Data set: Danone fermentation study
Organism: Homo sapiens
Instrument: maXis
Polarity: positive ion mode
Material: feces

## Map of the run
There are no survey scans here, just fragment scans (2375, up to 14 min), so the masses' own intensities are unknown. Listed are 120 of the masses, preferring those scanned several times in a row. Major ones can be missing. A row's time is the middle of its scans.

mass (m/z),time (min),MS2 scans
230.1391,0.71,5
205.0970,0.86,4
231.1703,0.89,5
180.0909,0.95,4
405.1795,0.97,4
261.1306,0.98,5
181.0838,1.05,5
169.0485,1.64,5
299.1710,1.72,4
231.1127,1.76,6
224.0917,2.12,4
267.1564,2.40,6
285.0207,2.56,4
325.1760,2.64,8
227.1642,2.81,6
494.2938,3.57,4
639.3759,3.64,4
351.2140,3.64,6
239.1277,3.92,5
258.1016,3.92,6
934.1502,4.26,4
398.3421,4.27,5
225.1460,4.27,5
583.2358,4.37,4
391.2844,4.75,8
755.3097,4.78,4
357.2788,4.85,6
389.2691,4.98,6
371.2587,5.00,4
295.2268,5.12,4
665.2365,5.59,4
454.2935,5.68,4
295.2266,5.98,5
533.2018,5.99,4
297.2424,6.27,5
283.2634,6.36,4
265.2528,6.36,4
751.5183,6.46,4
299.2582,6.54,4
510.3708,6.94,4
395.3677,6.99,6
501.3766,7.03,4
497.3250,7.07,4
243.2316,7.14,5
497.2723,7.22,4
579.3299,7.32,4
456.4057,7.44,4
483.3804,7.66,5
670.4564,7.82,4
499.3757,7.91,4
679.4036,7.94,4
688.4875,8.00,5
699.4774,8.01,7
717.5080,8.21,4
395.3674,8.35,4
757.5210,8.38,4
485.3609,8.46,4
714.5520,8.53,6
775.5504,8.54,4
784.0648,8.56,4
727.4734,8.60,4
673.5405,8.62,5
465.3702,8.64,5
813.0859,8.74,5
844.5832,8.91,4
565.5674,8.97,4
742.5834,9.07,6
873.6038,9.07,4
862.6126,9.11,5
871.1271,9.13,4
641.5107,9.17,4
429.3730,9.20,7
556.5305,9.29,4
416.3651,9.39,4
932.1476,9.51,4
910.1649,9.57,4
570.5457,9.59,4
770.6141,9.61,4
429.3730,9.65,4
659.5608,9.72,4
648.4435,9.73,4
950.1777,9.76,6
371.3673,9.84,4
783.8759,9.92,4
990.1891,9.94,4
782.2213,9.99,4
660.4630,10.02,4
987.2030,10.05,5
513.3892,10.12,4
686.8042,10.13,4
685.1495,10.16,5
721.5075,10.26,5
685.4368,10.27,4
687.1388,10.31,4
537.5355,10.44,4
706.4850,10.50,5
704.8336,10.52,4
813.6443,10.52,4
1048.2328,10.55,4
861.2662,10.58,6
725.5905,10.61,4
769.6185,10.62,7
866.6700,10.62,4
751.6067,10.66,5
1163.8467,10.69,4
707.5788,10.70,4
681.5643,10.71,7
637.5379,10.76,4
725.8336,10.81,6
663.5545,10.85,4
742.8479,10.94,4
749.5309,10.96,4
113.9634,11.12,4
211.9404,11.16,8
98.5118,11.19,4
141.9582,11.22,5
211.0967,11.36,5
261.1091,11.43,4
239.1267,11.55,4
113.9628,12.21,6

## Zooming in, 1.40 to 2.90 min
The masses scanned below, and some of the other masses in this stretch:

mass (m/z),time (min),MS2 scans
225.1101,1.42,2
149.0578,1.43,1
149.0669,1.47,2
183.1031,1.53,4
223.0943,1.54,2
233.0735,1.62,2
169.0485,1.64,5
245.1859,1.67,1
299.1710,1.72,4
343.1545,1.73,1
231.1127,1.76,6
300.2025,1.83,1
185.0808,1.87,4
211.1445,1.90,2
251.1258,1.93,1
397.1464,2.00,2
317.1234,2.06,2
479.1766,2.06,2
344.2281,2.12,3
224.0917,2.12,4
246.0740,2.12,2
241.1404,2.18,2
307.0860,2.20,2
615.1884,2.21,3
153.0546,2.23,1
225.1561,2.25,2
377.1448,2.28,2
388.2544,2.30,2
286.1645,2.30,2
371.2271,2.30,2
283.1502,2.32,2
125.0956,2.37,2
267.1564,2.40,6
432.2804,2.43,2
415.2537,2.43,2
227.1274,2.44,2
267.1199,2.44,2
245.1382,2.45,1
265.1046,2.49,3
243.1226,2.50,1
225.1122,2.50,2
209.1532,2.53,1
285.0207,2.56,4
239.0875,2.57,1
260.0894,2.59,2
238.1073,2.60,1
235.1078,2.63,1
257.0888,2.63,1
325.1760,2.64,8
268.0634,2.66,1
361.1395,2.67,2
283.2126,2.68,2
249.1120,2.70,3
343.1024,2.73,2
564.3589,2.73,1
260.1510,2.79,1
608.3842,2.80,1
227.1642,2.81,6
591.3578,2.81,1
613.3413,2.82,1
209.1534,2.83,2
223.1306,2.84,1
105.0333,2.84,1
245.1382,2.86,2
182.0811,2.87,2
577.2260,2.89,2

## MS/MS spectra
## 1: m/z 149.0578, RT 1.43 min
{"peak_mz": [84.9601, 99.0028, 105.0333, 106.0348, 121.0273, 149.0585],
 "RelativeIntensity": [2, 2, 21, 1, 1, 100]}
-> Ion formula probably C7H10NaO2+. A better scan would help confirm this.

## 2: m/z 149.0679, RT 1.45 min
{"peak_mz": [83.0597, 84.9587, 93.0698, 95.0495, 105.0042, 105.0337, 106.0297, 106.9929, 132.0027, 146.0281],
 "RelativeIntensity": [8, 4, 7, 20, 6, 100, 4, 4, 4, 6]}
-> By mass alone: 95.0495 C6H7O+, 83.0597 C4H7N2+. No formula scored well. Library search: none.

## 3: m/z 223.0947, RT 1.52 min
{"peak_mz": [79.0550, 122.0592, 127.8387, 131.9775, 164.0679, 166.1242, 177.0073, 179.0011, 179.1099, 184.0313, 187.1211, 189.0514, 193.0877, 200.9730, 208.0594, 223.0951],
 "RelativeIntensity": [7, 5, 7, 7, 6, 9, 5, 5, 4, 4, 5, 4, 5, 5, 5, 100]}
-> Ion formula probably C10H16NaO4+. A better scan would help confirm this.

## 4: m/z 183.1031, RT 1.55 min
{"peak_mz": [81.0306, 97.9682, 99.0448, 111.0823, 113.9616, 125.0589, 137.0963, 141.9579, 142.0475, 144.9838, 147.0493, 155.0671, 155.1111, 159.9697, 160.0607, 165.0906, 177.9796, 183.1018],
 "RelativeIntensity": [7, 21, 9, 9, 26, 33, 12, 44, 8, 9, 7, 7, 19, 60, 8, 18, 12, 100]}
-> Reads as inorganic or metal-containing ion. A better scan would help confirm this.

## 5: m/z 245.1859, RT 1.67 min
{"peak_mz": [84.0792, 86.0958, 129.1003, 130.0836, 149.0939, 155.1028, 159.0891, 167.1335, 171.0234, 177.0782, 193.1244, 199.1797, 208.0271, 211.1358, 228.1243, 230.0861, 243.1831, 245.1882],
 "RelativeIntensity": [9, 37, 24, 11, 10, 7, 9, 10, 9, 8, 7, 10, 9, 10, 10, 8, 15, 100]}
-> Losses from the precursor: CH2O2 to 199.1797. By mass alone: 86.0958 C5H12N+. Often a marker: 86.0958 (leucine or isoleucine immonium); isomers are possible. No formula scored well. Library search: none.

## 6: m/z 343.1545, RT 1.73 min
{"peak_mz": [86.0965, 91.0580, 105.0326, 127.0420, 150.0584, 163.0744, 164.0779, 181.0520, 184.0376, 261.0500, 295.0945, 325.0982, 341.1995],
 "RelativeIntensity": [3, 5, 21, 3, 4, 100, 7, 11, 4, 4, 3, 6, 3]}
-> [M+H]+ of C20H22O5; a weak lead is Di(propylene glycol) dibenzoate, CC(COCC(C)OC(=O)c1ccccc1)OC(=O)c1ccccc1 or something close to it. A better scan would help confirm this.
Possible structures for C20H22O5 [M+H]+ (probability):
  Di(propylene glycol) dibenzoate, CC(COCC(C)OC(=O)c1ccccc1)OC(=O)c1ccccc1 (45%)
  2-(2-benzoyloxypropoxy)propyl benzoate, CC(COC(=O)c1ccccc1)OCC(C)OC(=O)c1ccccc1 (8%)
  3-(3-benzoyloxypropoxy)propyl benzoate, O=C(OCCCOCCCOC(=O)c1ccccc1)c1ccccc1 (7%)
  something else (40%)
Peak assignments:
  m/z 105.0326 C7H5O+
  m/z 163.0744 C10H11O2+

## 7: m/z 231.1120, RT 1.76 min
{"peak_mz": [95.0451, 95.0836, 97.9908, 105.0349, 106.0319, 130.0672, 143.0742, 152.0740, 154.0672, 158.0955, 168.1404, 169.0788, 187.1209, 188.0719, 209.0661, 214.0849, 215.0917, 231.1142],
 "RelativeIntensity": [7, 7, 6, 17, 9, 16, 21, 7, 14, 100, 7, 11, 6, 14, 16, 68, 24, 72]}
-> Losses from the precursor: NH3 to 214.0849. No formula scored well. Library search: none.

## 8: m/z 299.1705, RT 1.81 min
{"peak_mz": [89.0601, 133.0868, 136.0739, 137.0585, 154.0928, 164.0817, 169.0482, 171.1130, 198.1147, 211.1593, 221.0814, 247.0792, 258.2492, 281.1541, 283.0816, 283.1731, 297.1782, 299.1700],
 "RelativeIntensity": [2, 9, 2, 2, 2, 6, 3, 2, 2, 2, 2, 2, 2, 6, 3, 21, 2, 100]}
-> By mass alone: 171.1130 C8H15N2O2+, 89.0601 C4H9O2+. No formula scored well. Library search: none.

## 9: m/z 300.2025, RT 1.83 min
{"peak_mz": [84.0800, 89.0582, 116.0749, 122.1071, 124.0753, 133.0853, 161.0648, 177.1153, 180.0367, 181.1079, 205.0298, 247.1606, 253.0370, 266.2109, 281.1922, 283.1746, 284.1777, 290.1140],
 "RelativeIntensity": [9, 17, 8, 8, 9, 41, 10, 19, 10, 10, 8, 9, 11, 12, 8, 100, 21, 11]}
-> Tentatively Hexaethylene glycol, OCCOCCOCCOCCOCCOCCO (C12H26O7, [M+NH4]+). A better scan would help confirm this.
Possible structures for C12H26O7 [M+NH4]+ (probability):
  Hexaethylene glycol, OCCOCCOCCOCCOCCOCCO (54%)
  something else (46%)
Peak assignments:
  m/z 133.0853 C6H13O3+
  m/z 283.1746 C12H27O7+

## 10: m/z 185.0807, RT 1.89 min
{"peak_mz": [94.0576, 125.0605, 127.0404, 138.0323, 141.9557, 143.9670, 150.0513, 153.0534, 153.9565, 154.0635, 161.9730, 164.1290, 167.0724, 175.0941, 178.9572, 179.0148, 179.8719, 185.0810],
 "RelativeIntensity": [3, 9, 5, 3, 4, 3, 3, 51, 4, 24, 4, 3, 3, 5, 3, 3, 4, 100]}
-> Likely formula C9H12O4 ([M+H]+, ion C9H13O4+).

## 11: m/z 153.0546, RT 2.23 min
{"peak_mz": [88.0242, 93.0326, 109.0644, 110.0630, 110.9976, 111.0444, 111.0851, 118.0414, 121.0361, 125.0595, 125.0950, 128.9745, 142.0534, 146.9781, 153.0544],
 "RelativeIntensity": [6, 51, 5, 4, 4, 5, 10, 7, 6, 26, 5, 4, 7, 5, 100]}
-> Likely formula C8H8O3 ([M+H]+, ion C8H9O3+).
Possible structures for C8H8O3 [M+H]+ (probability):
  Vanillin, COc1cc(C=O)ccc1O (29%)
  3-Methylsalicylic acid, Cc1cccc(C(=O)O)c1O (7%)
  4-acetyl-4-hydroxycyclohexa-2,5-dien-1-one, CC(=O)C1(O)C=CC(=O)C=C1 (6%)
  something else (58%)
Peak assignments:
  m/z 93.0326 C6H5O+
  m/z 109.0644 C7H9O+
  m/z 111.0444 C6H7O2+
  m/z 118.0414 C8H6O+•
  m/z 125.0595 C7H9O2+
  m/z 153.0544 C8H9O3+ (precursor)

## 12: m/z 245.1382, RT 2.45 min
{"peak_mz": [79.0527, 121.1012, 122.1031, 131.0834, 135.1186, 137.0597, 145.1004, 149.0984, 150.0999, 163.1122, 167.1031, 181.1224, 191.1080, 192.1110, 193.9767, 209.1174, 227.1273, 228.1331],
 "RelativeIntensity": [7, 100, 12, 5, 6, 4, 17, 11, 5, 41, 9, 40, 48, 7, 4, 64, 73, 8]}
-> Likely formula C12H20O5 ([M+H]+, ion C12H21O5+).
Peak assignments:
  m/z 121.1012 C9H13+
  m/z 145.1004 C11H13+
  m/z 163.1122 C11H15O+
  m/z 181.1224 C11H17O2+
  m/z 209.1174 C12H17O3+
  m/z 227.1273 C12H19O4+

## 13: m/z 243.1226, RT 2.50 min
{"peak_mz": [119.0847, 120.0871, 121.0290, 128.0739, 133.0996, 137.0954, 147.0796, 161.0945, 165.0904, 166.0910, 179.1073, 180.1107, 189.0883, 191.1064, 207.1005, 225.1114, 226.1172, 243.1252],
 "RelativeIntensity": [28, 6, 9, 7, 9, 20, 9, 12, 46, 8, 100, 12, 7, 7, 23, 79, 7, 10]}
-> Likely formula C12H18O5 ([M+H]+, ion C12H19O5+).
Possible structures for C12H18O5 [M+H]+ (probability):
  O=C(O)CCC12CCCCC1(O)OC(=O)CC2 (10%)
  O=C(O)CCC1(CCC(=O)O)CCCCC1=O (9%)
  O=C(O)CCCCC1C(=O)CCC1CC(=O)O (in silico) (7%)
  CC1CCC(CC(=O)O)C(CCC(=O)O)C1=O (5%)
  3-[3-(2-carboxyethyl)-2-oxocyclohexyl]propanoic acid, O=C(O)CCC1CCCC(CCC(=O)O)C1=O (4%)
  something else (65%)
Peak assignments:
  m/z 119.0847 C9H11+
  m/z 121.0290 C7H5O2+
  m/z 137.0954 C9H13O+
  m/z 147.0796 C10H11O+
  m/z 165.0904 C10H13O2+
  m/z 179.1073 C11H15O2+
  m/z 207.1005 C12H15O3+
  m/z 225.1114 C12H17O4+
  m/z 243.1252 C12H19O5+ (precursor)

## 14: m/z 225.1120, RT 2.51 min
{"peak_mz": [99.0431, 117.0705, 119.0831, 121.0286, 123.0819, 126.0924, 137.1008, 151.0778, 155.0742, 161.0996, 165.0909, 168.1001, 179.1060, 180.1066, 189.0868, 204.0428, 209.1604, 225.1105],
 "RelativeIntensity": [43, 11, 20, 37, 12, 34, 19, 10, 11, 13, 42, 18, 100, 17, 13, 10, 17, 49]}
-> Appears at about the same time as scan 13, and together they fit one molecule, C12H18O5, as [M+H]+ there and [M+H-H2O]+ here. The ion is then C12H17O4+.
Peak assignments:
  m/z 99.0431 C5H7O2+
  m/z 117.0705 C9H9+
  m/z 121.0286 C7H5O2+
  m/z 165.0909 C10H13O2+
  m/z 179.1060 C11H15O2+
  m/z 225.1105 C12H17O4+ (precursor)

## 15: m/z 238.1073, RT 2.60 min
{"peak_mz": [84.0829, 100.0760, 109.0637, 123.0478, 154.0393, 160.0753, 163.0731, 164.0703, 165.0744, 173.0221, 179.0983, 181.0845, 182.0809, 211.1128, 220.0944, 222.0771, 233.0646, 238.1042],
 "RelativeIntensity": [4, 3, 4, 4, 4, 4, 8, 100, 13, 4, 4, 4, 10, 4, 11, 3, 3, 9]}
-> Likely formula C12H15NO4 ([M+H]+, ion C12H16NO4+).
Peak assignments:
  m/z 164.0703 C9H10NO2+
  m/z 182.0809 C9H12NO3+

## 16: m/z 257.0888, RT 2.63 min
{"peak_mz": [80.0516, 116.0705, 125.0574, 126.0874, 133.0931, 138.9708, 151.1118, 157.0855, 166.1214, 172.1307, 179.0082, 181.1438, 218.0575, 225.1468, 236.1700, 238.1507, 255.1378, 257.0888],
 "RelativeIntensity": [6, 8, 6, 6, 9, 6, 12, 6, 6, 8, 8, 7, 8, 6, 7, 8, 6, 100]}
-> Ion formula probably C12H14N2NaO3+. Another ion of the same compound would help confirm this.

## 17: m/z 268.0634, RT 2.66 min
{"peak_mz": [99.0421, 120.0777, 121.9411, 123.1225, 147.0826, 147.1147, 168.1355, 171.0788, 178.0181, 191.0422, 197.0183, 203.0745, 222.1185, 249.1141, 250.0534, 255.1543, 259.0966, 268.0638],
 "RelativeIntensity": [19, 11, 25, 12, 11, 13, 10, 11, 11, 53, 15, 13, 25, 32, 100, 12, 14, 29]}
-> Ion formula probably C12H14NO4S+.

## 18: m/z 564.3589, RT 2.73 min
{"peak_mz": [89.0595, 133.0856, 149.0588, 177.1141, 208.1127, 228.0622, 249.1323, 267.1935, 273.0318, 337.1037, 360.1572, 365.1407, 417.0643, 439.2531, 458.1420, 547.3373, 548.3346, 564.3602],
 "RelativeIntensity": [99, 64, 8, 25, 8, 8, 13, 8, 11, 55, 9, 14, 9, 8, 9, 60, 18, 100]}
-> Ion formula C24H54NO13+; adduct and structure open. Likely class: Organooxygen compounds.
Peak assignments:
  m/z 89.0595 C4H9O2+
  m/z 133.0856 C6H13O3+
  m/z 149.0588 C9H9O2+
  m/z 177.1141 C11H15NO+•
  m/z 208.1127 C15H14N+
  m/z 249.1323 C11H21O6+
  m/z 564.3602 C24H54NO13+ (precursor)

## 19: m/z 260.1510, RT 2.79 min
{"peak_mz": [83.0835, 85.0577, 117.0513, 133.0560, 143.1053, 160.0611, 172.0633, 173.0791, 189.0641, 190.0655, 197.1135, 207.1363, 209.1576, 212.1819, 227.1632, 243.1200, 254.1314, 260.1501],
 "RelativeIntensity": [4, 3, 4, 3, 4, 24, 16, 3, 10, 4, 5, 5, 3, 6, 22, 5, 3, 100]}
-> Ion formula probably C13H18N5O+. A better scan would help confirm this.

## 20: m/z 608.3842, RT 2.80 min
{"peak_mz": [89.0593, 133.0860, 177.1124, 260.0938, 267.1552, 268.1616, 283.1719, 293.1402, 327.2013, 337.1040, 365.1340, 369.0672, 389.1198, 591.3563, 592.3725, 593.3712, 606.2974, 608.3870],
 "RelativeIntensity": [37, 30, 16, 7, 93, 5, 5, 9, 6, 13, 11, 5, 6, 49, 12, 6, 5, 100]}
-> Ion formula C26H58NO14+; adduct and structure open.
Peak assignments:
  m/z 89.0593 C4H9O2+
  m/z 133.0860 C6H13O3+
  m/z 177.1124 C8H17O4+
  m/z 293.1402 C19H19NO2+•
  m/z 327.2013 C14H31O8+
  m/z 591.3563 C26H55O14+
  m/z 608.3870 C26H58NO14+ (precursor)

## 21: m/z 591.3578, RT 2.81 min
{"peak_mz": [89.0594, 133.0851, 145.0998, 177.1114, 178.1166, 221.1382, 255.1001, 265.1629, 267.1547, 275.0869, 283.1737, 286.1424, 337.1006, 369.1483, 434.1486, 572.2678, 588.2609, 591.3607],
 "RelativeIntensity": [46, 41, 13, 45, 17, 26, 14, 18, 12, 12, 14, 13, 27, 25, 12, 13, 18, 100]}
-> [M+H]+ of C26H54O14, probably HO-PEG13-OH, OCCOCCOCCOCCOCCOCCOCCOCCOCCOCCOCCOCCOCCO.

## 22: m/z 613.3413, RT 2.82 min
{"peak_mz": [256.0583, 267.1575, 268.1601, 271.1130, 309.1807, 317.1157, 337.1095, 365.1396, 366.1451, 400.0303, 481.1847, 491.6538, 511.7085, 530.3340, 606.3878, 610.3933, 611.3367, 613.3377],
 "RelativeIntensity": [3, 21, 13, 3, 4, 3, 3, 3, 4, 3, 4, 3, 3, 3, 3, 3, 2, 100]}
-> Elutes with scan 21, and the two masses fit one molecule, C26H54O14, as [M+H]+ there and [M+Na]+ here. So this ion is probably C26H54NaO14+.

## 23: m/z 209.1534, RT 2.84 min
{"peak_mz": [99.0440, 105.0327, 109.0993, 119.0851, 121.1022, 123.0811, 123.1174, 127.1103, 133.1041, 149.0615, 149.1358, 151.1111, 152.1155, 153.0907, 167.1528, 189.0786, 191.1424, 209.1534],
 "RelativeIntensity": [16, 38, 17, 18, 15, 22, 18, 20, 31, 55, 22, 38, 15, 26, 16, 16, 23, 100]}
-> Ion formula C13H21O2+; adduct and structure open.

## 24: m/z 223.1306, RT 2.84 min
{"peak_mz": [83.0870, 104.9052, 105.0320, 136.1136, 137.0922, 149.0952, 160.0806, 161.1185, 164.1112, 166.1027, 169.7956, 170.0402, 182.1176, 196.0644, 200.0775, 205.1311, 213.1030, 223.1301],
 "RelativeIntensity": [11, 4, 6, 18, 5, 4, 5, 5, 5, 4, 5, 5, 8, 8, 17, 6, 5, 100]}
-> Ion formula probably C11H20NaO3+. A better scan would help confirm this.

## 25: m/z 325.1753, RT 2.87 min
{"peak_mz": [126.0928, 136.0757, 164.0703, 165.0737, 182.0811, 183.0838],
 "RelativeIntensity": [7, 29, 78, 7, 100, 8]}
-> Ion formula probably C16H25N2O5+. Another ion of the same compound would help confirm this.
Peak assignments:
  m/z 136.0757 C8H10NO+
  m/z 164.0703 C9H10NO2+
  m/z 182.0811 C9H12NO3+

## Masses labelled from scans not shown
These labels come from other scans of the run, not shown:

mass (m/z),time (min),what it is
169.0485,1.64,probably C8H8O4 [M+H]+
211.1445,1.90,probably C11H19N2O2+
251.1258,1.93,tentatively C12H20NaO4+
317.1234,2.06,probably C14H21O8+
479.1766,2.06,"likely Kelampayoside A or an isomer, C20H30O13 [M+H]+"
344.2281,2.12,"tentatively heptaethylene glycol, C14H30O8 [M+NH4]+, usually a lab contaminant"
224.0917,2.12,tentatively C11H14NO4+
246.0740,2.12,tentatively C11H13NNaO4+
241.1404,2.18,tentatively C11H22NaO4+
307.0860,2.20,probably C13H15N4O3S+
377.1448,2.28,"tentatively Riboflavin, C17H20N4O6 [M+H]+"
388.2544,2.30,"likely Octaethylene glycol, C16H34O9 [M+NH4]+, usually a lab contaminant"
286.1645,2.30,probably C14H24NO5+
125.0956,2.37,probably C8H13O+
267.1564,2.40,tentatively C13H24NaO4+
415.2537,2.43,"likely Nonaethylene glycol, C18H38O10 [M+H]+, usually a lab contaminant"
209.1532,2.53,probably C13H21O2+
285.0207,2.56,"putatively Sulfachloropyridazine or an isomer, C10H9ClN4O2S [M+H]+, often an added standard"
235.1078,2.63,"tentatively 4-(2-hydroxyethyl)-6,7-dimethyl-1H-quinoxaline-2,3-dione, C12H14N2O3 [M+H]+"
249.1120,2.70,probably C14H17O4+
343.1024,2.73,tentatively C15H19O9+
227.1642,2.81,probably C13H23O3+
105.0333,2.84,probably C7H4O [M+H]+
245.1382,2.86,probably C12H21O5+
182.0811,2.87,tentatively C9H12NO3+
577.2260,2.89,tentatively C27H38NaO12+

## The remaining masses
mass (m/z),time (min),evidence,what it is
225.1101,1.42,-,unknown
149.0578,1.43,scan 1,tentatively C7H10NaO2+
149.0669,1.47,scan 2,unknown
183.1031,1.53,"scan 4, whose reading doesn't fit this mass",unknown
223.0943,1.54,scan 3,tentatively C10H16NaO4+
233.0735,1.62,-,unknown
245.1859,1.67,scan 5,unknown
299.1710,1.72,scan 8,unknown
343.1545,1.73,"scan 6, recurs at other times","tentatively Di(propylene glycol) dibenzoate or an isomer, C20H22O5 [M+H]+, usually a lab contaminant (perhaps background, or a peak's tail)"
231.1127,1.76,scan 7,unknown
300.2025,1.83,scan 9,"tentatively Hexaethylene glycol, C12H26O7 [M+NH4]+, usually a lab contaminant"
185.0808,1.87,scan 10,probably C9H12O4 [M+H]+
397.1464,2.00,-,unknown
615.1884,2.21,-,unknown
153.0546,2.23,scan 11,probably C8H8O3 [M+H]+
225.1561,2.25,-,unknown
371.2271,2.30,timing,"probably [M+H]+ of the molecule that gives 388.2544 (likely Octaethylene glycol), usually a lab contaminant"
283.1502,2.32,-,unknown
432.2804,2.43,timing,"probably [M+NH4]+ of the molecule that gives 415.2537 (likely Nonaethylene glycol), usually a lab contaminant"
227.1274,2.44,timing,probably [M+H-H2O]+ of the molecule that gives 245.1382 (C12H20O5)
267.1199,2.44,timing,probably [M+Na]+ of the molecule that gives 245.1382 (C12H20O5)
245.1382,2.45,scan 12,probably C12H20O5 [M+H]+
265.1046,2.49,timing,probably [M+Na]+ of the molecule that gives 243.1226 (C12H18O5)
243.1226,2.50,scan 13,probably C12H18O5 [M+H]+
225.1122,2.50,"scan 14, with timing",probably [M+H-H2O]+ of the molecule that gives 243.1226 (C12H18O5)
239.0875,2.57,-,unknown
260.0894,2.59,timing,probably [M+Na]+ of the molecule that gives 238.1073 (C12H15NO4)
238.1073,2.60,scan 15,probably C12H15NO4 [M+H]+
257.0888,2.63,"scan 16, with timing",probably [M+Na]+ of the molecule that gives 235.1078 (C12H14N2O3)
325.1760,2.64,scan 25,tentatively C16H25N2O5+
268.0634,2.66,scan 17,tentatively C12H14NO4S+
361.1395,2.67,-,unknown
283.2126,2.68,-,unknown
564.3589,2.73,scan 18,C24H54NO13+
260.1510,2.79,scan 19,tentatively C13H18N5O+
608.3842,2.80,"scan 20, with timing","probably [M+NH4]+ of the molecule that gives 591.3578 (likely HO-PEG13-OH), usually a lab contaminant"
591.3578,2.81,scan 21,"likely HO-PEG13-OH, C26H54O14 [M+H]+, usually a lab contaminant"
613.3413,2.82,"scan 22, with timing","probably [M+Na]+ of the molecule that gives 591.3578 (likely HO-PEG13-OH), usually a lab contaminant"
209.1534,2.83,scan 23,probably C13H21O2+
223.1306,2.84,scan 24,tentatively C11H20NaO3+

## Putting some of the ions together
- At 2.30 min, 2 masses probably come from one molecule, likely Octaethylene glycol (C16H34O9), usually a lab contaminant: 388.2544 [M+NH4]+ and 371.2271 [M+H]+.
- At 2.43 min, 2 masses probably come from one molecule, likely Nonaethylene glycol (C18H38O10), usually a lab contaminant: 415.2537 [M+H]+ and 432.2804 [M+NH4]+.
- At 2.45 min, 3 masses probably come from one molecule, C12H20O5: 245.1382 [M+H]+, 267.1199 [M+Na]+ and 227.1274 [M+H-H2O]+.
- At 2.50 min, 3 masses probably come from one molecule, C12H18O5: 243.1226 [M+H]+, 265.1046 [M+Na]+ and 225.1122 [M+H-H2O]+.
- At 2.60 min, 2 masses probably come from one molecule, C12H15NO4: 238.1073 [M+H]+ and 260.0894 [M+Na]+.
- At 2.63 min, 2 masses probably come from one molecule, tentatively 4-(2-hydroxyethyl)-6,7-dimethyl-1H-quinoxaline-2,3-dione (C12H14N2O3): 235.1078 [M+H]+ and 257.0888 [M+Na]+.
- At 2.81 min, 3 masses probably come from one molecule, likely HO-PEG13-OH (C26H54O14), usually a lab contaminant: 591.3578 [M+H]+, 613.3413 [M+Na]+ and 608.3842 [M+NH4]+.